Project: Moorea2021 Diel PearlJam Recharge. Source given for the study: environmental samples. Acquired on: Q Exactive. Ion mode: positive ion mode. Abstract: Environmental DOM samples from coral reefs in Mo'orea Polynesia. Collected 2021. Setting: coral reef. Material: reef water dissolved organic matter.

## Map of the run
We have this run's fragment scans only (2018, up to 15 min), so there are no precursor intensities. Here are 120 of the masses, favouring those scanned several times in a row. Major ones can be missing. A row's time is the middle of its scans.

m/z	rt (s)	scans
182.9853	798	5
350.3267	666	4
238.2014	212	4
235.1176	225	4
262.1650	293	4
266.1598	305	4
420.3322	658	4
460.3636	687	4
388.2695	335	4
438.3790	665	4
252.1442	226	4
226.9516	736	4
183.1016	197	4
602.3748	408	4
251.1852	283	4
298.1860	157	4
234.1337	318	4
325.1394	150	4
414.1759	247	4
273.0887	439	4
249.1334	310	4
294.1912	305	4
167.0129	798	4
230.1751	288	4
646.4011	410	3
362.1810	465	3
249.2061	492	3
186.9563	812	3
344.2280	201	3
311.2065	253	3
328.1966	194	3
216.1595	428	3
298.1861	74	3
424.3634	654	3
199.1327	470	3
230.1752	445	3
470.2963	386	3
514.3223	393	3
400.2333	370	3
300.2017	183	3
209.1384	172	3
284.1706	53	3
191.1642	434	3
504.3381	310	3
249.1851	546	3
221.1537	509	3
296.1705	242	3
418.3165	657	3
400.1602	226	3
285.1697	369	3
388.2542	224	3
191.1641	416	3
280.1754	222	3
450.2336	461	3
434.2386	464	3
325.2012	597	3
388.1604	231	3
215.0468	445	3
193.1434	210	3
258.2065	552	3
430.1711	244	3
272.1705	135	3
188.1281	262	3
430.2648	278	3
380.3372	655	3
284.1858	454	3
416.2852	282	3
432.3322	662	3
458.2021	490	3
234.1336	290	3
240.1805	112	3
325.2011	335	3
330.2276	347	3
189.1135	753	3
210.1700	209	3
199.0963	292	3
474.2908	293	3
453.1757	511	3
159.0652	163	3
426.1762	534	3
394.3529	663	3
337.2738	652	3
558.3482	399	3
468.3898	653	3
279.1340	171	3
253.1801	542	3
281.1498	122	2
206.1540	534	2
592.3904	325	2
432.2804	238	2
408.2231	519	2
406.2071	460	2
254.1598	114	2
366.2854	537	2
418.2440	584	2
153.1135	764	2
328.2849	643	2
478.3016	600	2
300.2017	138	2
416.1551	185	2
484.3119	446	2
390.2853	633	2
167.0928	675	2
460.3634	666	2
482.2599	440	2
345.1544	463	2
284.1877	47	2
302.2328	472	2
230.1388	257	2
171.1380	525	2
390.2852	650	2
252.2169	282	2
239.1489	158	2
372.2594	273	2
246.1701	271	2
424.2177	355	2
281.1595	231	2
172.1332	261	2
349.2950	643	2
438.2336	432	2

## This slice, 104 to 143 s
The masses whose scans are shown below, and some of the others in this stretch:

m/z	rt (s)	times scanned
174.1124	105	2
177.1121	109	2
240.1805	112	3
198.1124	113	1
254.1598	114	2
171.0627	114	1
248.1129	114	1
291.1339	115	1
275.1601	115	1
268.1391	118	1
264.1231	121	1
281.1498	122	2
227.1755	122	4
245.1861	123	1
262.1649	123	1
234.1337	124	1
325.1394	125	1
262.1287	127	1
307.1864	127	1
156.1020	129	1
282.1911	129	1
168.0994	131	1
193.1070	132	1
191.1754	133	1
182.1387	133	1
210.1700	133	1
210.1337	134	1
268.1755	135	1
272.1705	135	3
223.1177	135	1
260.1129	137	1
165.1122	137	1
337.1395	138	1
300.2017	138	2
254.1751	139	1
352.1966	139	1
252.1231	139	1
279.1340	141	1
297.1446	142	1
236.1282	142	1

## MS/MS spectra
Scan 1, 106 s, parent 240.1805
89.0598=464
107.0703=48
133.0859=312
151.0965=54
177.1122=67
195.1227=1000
[M+NH4]+ of C10H22O5, probably 3,6,9,12-Tetraoxatetradecan-1-ol, CCOCCOCCOCCOCCO. (p = 0.73).
Fragment ions:
  89.0598 = C4H9O2+
  107.0703 = C4H11O3+ (piece *OCCOCCO)
  151.0965 = C6H15O4+ (piece *OCCOCCOCCO)
  177.1122 = C8H17O4+
  195.1227 = C8H19O5+ (C2H7N lost)
Structure candidates for C10H22O5 [M+NH4]+, most likely first:
  73% 3,6,9,12-Tetraoxatetradecan-1-ol, CCOCCOCCOCCOCCO
  27% not listed

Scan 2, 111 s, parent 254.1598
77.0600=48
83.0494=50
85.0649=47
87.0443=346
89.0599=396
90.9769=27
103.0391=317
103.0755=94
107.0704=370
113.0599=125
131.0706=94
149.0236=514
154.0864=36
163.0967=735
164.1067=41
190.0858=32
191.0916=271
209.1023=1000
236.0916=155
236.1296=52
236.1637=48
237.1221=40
Tentative composition C10H24NO6+. (p = 0.59).
Fragment ions:
  77.0600 = C3H9O2+
  83.0494 = C5H7O+
  85.0649 = C5H9O+
  87.0443 = C4H7O2+
  89.0599 = C4H9O2+
  103.0391 = C4H7O3+
  103.0755 = C5H11O2+
  107.0704 = C4H11O3+
  113.0599 = C6H9O2+
  131.0706 = C6H11O3+
  163.0967 = C7H15O4+ (C3H9NO2 lost)
  164.1067 = C10H14NO+
  191.0916 = C8H15O5+
  209.1023 = C8H17O6+ (C2H7N lost)

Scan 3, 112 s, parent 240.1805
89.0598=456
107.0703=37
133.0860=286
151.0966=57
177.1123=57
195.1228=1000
[M+NH4]+ of C10H22O5, probably 3,6,9,12-Tetraoxatetradecan-1-ol, CCOCCOCCOCCOCCO. (p = 0.73).
Fragment ions:
  89.0598 = C4H9O2+
  151.0966 = C6H15O4+ (piece *OCCOCCOCCO)
  177.1123 = C8H17O4+
  195.1228 = C8H19O5+ (C2H7N lost)
Structure candidates for C10H22O5 [M+NH4]+, most likely first:
  73% 3,6,9,12-Tetraoxatetradecan-1-ol, CCOCCOCCOCCOCCO
  27% not listed

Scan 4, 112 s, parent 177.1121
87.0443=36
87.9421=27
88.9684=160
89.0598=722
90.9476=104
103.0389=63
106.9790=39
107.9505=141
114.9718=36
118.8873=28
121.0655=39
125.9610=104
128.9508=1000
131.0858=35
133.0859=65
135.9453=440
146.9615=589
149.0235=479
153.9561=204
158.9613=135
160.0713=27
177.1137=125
Ion formula C8H17O4+; adduct and structure open. Some main peaks are unassigned, so the spectrum may be mixed.

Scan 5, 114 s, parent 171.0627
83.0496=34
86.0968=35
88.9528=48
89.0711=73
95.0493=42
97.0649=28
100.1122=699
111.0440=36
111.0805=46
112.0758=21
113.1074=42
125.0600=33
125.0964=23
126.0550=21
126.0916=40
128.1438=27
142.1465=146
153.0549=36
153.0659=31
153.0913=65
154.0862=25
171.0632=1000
Tentative composition C6H12NaO4+. The call may need more than this one scan.

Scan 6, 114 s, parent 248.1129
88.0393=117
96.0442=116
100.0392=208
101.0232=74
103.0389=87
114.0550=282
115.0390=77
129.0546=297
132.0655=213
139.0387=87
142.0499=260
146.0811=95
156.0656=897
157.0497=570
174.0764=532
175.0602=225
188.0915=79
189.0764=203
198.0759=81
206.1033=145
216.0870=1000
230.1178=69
Likely formula C10H17NO6 ([M+H]+, ion C10H18NO6+). (p = 0.83).
Fragment ions:
  88.0393 = C3H6NO2+
  96.0442 = C5H6NO+
  100.0392 = C4H6NO2+
  101.0232 = C4H5O3+
  103.0389 = C4H7O3+
  114.0550 = C5H8NO2+
  115.0390 = C5H7O3+
  129.0546 = C6H9O3+
  132.0655 = C5H10NO3+
  139.0387 = C7H7O3+
  142.0499 = C6H8NO3+
  146.0811 = C6H12NO3+
  156.0656 = C7H10NO3+ (C3H8O3 lost)
  157.0497 = C7H9O4+ (C3H9NO2 lost)
  174.0764 = C7H12NO4+ (C3H6O2 lost)
  175.0602 = C7H11O5+ (C3H7NO lost)
  188.0915 = C8H14NO4+ (C2H4O2 lost)
  189.0764 = C8H13O5+ (C2H5NO lost)
  198.0759 = C9H12NO4+
  206.1033 = C8H16NO5+ (C2H2O lost)
  216.0870 = C9H14NO5+ (CH4O lost)

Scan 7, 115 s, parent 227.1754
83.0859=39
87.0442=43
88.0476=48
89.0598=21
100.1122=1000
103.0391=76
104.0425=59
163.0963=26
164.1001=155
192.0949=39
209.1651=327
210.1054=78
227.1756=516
Likely formula C12H22N2O2 ([M+H]+, ion C12H23N2O2+). (p = 0.73).
Fragment ions:
  87.0442 = C4H7O2+
  100.1122 = C6H14N+
  209.1651 = C12H21N2O+ (H2O lost)
  227.1756 = precursor

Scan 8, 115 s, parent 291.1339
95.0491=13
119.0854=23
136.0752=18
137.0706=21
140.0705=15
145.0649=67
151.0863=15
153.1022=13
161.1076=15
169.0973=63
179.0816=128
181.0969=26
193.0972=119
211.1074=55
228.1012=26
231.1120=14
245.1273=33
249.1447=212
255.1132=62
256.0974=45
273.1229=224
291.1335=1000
Likely formula C15H18N2O4 ([M+H]+, ion C15H19N2O4+). (p = 0.72).
Fragment ions:
  95.0491 = C6H7O+
  119.0854 = C9H11+
  136.0752 = C8H10NO+
  137.0706 = C7H9N2O+
  140.0705 = C7H10NO2+
  145.0649 = C10H9O+
  151.0863 = C8H11N2O+
  153.1022 = C8H13N2O+
  161.1076 = C10H13N2+
  169.0973 = C8H13N2O2+
  179.0816 = C9H11N2O2+
  181.0969 = C9H13N2O2+
  193.0972 = C10H13N2O2+ (C5H6O2 lost)
  211.1074 = C10H15N2O3+ (C5H4O lost)
  228.1012 = C14H14NO2+ (CH5NO2 lost)
  231.1120 = C13H15N2O2+ (C2H4O2 lost)
  255.1132 = C15H15N2O2+ (2 H2O lost)
  256.0974 = C15H14NO3+ (H2O + NH3 lost)
  273.1229 = C15H17N2O3+ (H2O lost)
  291.1335 = precursor

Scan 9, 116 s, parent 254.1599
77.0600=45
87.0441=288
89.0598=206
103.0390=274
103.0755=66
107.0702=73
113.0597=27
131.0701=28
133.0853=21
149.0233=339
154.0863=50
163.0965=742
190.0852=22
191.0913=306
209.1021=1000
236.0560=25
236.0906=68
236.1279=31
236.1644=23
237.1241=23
Tentative composition C10H24NO6+. (p = 0.59).
Fragment ions:
  77.0600 = C3H9O2+
  87.0441 = C4H7O2+
  89.0598 = C4H9O2+
  103.0390 = C4H7O3+
  103.0755 = C5H11O2+
  107.0702 = C4H11O3+
  154.0863 = C8H12NO2+
  163.0965 = C7H15O4+ (C3H9NO2 lost)
  191.0913 = C8H15O5+
  209.1021 = C8H17O6+ (C2H7N lost)

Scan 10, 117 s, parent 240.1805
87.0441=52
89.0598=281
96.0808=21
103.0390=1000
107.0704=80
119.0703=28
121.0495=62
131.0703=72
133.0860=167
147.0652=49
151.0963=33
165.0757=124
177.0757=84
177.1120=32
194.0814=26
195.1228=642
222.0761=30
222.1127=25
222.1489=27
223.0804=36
Likely formula C10H22O5 ([M+NH4]+, ion C10H26NO5+). (p = 0.81).
Fragment ions:
  87.0441 = C4H7O2+
  89.0598 = C4H9O2+
  103.0390 = C4H7O3+
  107.0704 = C4H11O3+
  121.0495 = C4H9O4+
  131.0703 = C6H11O3+
  195.1228 = C8H19O5+ (C2H7N lost)

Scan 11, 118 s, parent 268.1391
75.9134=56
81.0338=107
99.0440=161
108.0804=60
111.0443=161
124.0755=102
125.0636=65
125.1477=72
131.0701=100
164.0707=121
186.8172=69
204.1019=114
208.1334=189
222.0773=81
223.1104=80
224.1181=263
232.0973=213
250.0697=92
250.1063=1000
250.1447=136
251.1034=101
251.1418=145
Tentative composition C10H22NO7+. The call may need more than this one scan.

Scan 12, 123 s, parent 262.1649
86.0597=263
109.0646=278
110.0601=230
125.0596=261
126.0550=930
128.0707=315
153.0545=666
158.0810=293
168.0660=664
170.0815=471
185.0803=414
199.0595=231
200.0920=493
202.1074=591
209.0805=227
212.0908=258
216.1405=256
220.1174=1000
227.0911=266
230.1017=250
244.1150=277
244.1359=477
Tentative composition C12H24NO5+. The call may need more than this one scan. (p = 0.83).
Fragment ions:
  109.0646 = C7H9O+
  125.0596 = C7H9O2+
  158.0810 = C7H12NO3+
  185.0803 = C9H13O4+
  200.0920 = C9H14NO4+
  202.1074 = C9H16NO4+ (C3H8O lost)
  220.1174 = C9H18NO5+ (C3H6 lost)

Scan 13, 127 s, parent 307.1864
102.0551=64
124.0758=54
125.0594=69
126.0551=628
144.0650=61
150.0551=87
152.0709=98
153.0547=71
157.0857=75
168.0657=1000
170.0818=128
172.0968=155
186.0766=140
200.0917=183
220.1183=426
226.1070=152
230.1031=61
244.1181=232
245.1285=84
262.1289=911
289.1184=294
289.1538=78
Precursor loses C2H7N to 262.1289. Low-mass fragments fit 172.0968 C8H14NO3+, 144.0650 C6H10NO3+, 102.0551 C4H8NO2+.

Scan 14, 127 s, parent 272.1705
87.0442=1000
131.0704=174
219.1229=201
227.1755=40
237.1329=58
Likely formula C10H22O7 ([M+NH4]+, ion C10H26NO7+). (p = 0.83).
Fragment ions:
  87.0442 = C4H7O2+
  131.0704 = C6H11O3+
  219.1229 = C10H19O5+ (2 H2O + NH3 lost)
  237.1329 = C10H21O6+ (H2O + NH3 lost)

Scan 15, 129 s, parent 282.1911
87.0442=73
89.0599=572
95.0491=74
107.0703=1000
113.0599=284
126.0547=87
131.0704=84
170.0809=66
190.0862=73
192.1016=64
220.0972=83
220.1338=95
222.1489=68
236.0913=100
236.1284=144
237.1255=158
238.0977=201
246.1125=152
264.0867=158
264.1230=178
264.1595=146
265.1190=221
Tentative composition C12H28NO6+. Another ion of the same compound would help confirm this. (p = 0.71).
Fragment ions:
  87.0442 = C4H7O2+
  89.0599 = C4H9O2+
  95.0491 = C6H7O+
  107.0703 = C4H11O3+
  113.0599 = C6H9O2+
  126.0547 = C6H8NO2+
  131.0704 = C6H11O3+

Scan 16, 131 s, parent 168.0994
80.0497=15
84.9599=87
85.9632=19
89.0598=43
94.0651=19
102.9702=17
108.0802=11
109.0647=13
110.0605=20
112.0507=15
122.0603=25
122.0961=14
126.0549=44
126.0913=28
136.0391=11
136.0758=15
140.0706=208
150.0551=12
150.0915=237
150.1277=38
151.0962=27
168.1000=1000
Low-mass fragments fit 126.0913 C7H12NO+, 122.0603 C7H8NO+, 112.0507 C4H6N3O+, 110.0605 C6H8NO+, 94.0651 C6H8N+, 89.0598 C4H9O2+. Commonly read as 89.0598 (polyethylene glycol unit), though other structures fit.

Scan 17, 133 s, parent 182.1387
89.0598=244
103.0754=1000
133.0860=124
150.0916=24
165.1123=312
[M+NH4]+ of C7H16O4, probably Triethylene glycol monomethyl ether, COCCOCCOCCO. (p = 0.80). Class: Organooxygen compounds.
Fragment ions:
  89.0598 = C4H9O2+
  103.0754 = C5H11O2+ (piece *CCOCCOC)
  133.0860 = C6H13O3+
  165.1123 = C7H17O4+ (NH3 lost)
Structure candidates for C7H16O4 [M+NH4]+, most likely first:
  80% Triethylene glycol monomethyl ether, COCCOCCOCCO
  20% not listed

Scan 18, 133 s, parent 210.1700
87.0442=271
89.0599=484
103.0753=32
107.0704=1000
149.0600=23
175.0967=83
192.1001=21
Tentative composition C9H24NO4+. (p = 0.55).
Fragment ions:
  87.0442 = C4H7O2+
  89.0599 = C4H9O2+
  107.0704 = C4H11O3+

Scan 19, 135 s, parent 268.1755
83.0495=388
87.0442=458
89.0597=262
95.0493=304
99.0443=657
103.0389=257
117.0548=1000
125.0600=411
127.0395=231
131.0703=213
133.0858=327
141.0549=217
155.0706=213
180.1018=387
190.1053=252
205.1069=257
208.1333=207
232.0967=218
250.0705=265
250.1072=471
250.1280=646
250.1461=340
Tentative composition C11H26NO6+. A better scan would help confirm this. (p = 0.82).
Fragment ions:
  83.0495 = C5H7O+
  87.0442 = C4H7O2+
  89.0597 = C4H9O2+
  95.0493 = C6H7O+
  99.0443 = C5H7O2+
  103.0389 = C4H7O3+
  117.0548 = C5H9O3+
  125.0600 = C7H9O2+
  127.0395 = C6H7O3+
  131.0703 = C6H11O3+
  133.0858 = C6H13O3+
  141.0549 = C7H9O3+
  155.0706 = C8H11O3+
  180.1018 = C10H14NO2+
  205.1069 = C9H17O5+

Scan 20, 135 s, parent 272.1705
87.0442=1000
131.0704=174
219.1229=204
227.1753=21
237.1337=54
Likely formula C10H22O7 ([M+NH4]+, ion C10H26NO7+). (p = 0.83).
Fragment ions:
  87.0442 = C4H7O2+
  131.0704 = C6H11O3+
  219.1229 = C10H19O5+ (2 H2O + NH3 lost)
  237.1337 = C10H21O6+ (H2O + NH3 lost)

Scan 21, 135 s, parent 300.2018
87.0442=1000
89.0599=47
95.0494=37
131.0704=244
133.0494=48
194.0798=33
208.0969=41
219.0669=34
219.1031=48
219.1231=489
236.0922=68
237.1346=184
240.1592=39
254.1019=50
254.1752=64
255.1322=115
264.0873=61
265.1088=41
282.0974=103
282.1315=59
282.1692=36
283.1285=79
[M+NH4]+ of C12H26O7; a weak lead is Hexaethylene glycol, OCCOCCOCCOCCOCCOCCO or something close to it. (p = 0.56).
Fragment ions:
  87.0442 = C4H7O2+
  89.0599 = C4H9O2+
  131.0704 = C6H11O3+
  133.0494 = C5H9O4+
  219.1231 = C10H19O5+
Structure candidates for C12H26O7 [M+NH4]+, most likely first:
  40% Hexaethylene glycol, OCCOCCOCCOCCOCCOCCO
  60% not listed

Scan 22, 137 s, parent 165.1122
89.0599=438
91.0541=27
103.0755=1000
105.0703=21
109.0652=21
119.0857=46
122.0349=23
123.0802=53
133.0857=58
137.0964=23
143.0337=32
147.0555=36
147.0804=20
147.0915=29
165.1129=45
Appears at about the same time as scan 17, and the two masses fit one molecule, C7H16O4, as [M+NH4]+ there and [M+H]+ here. [M+H]+ of C7H16O4, probably Triethylene glycol monomethyl ether, COCCOCCOCCO. (p = 0.73).
Fragment ions:
  89.0599 = C4H9O2+ (C3H8O2 lost)
  103.0755 = C5H11O2+ (piece *CCOCCOC)
  133.0857 = C6H13O3+ (CH4O lost)
  165.1129 = precursor
Structure candidates for C7H16O4 [M+H]+, most likely first:
  73% Triethylene glycol monomethyl ether, COCCOCCOCCO
  27% not listed

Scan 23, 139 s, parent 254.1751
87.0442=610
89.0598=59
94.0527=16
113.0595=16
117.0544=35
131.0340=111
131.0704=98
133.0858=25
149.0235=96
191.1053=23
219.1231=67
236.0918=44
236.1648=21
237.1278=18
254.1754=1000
Tentative composition C14H24NO3+. (p = 0.76).
Fragment ions:
  87.0442 = C4H7O2+
  117.0544 = C5H9O3+
  131.0704 = C6H11O3+
  254.1754 = precursor

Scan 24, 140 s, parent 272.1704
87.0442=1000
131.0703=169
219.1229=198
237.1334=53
Likely formula C10H22O7 ([M+NH4]+, ion C10H26NO7+). (p = 0.83).
Fragment ions:
  87.0442 = C4H7O2+
  131.0703 = C6H11O3+
  219.1229 = C10H19O5+ (2 H2O + NH3 lost)
  237.1334 = C10H21O6+ (H2O + NH3 lost)

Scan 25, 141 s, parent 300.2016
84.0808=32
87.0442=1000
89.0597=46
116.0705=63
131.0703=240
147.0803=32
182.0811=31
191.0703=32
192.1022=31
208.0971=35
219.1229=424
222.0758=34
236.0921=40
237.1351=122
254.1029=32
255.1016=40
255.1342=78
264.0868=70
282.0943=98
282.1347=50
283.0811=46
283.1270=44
[M+NH4]+ of C12H26O7, probably Hexaethylene glycol, OCCOCCOCCOCCOCCOCCO. A better scan would help confirm this. (p = 0.85).
Fragment ions:
  87.0442 = C4H7O2+
  89.0597 = C4H9O2+ (piece *CCOCCO)
  131.0703 = C6H11O3+
  219.1229 = C10H19O5+
Structure candidates for C12H26O7 [M+NH4]+, most likely first:
  85% Hexaethylene glycol, OCCOCCOCCOCCOCCOCCO
  15% not listed

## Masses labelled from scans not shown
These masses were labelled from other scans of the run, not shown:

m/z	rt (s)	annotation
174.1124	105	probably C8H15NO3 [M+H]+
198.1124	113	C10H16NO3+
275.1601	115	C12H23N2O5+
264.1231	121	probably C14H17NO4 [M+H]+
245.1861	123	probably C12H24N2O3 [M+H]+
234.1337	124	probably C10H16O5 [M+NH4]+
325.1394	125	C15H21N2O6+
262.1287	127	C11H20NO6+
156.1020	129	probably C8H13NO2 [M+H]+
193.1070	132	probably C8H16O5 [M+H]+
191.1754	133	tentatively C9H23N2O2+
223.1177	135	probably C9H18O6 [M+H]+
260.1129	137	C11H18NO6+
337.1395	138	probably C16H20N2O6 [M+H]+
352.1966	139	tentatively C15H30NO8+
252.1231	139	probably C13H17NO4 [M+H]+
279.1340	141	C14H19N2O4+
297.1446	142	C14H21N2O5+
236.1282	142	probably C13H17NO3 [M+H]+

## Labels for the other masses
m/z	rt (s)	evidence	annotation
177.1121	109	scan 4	probably C8H17O4+ (the spectrum may be mixed)
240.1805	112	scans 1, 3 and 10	likely 3,6,9,12-Tetraoxatetradecan-1-ol, C10H22O5 [M+NH4]+, usually a lab contaminant
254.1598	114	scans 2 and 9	tentatively C10H24NO6+
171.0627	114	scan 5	tentatively C6H12NaO4+
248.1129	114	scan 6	probably C10H17NO6 [M+H]+
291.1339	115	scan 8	probably C15H18N2O4 [M+H]+
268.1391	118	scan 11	tentatively C10H22NO7+
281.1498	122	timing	probably [M+NH4]+ of the molecule that gives 264.1231 (C14H17NO4)
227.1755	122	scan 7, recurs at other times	probably C12H22N2O2 [M+H]+ (perhaps background, or a peak's tail)
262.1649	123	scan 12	tentatively C12H24NO5+
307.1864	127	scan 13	unknown
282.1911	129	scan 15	tentatively C12H28NO6+
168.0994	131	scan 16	unknown
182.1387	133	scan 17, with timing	probably [M+NH4]+ of the molecule that gives 165.1122 (likely Triethylene glycol monomethyl ether), usually a lab contaminant
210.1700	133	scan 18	tentatively C9H24NO4+
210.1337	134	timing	probably [M+NH4]+ of the molecule that gives 193.1070 (C8H16O5)
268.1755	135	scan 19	tentatively C11H26NO6+
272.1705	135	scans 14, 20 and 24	probably C10H22O7 [M+NH4]+
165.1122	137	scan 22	likely Triethylene glycol monomethyl ether, C7H16O4 [M+H]+, usually a lab contaminant
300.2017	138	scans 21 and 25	likely Hexaethylene glycol, C12H26O7 [M+NH4]+, usually a lab contaminant
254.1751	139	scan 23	tentatively C14H24NO3+

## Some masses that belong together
- At 121 s, 2 masses probably come from one molecule, C14H17NO4: 264.1231 [M+H]+ and 281.1498 [M+NH4]+.
- At 132 s, 2 masses probably come from one molecule, C8H16O5: 193.1070 [M+H]+ and 210.1337 [M+NH4]+.
- At 137 s, 2 masses probably come from one molecule, likely Triethylene glycol monomethyl ether (C7H16O4), usually a lab contaminant: 165.1122 [M+H]+ and 182.1387 [M+NH4]+.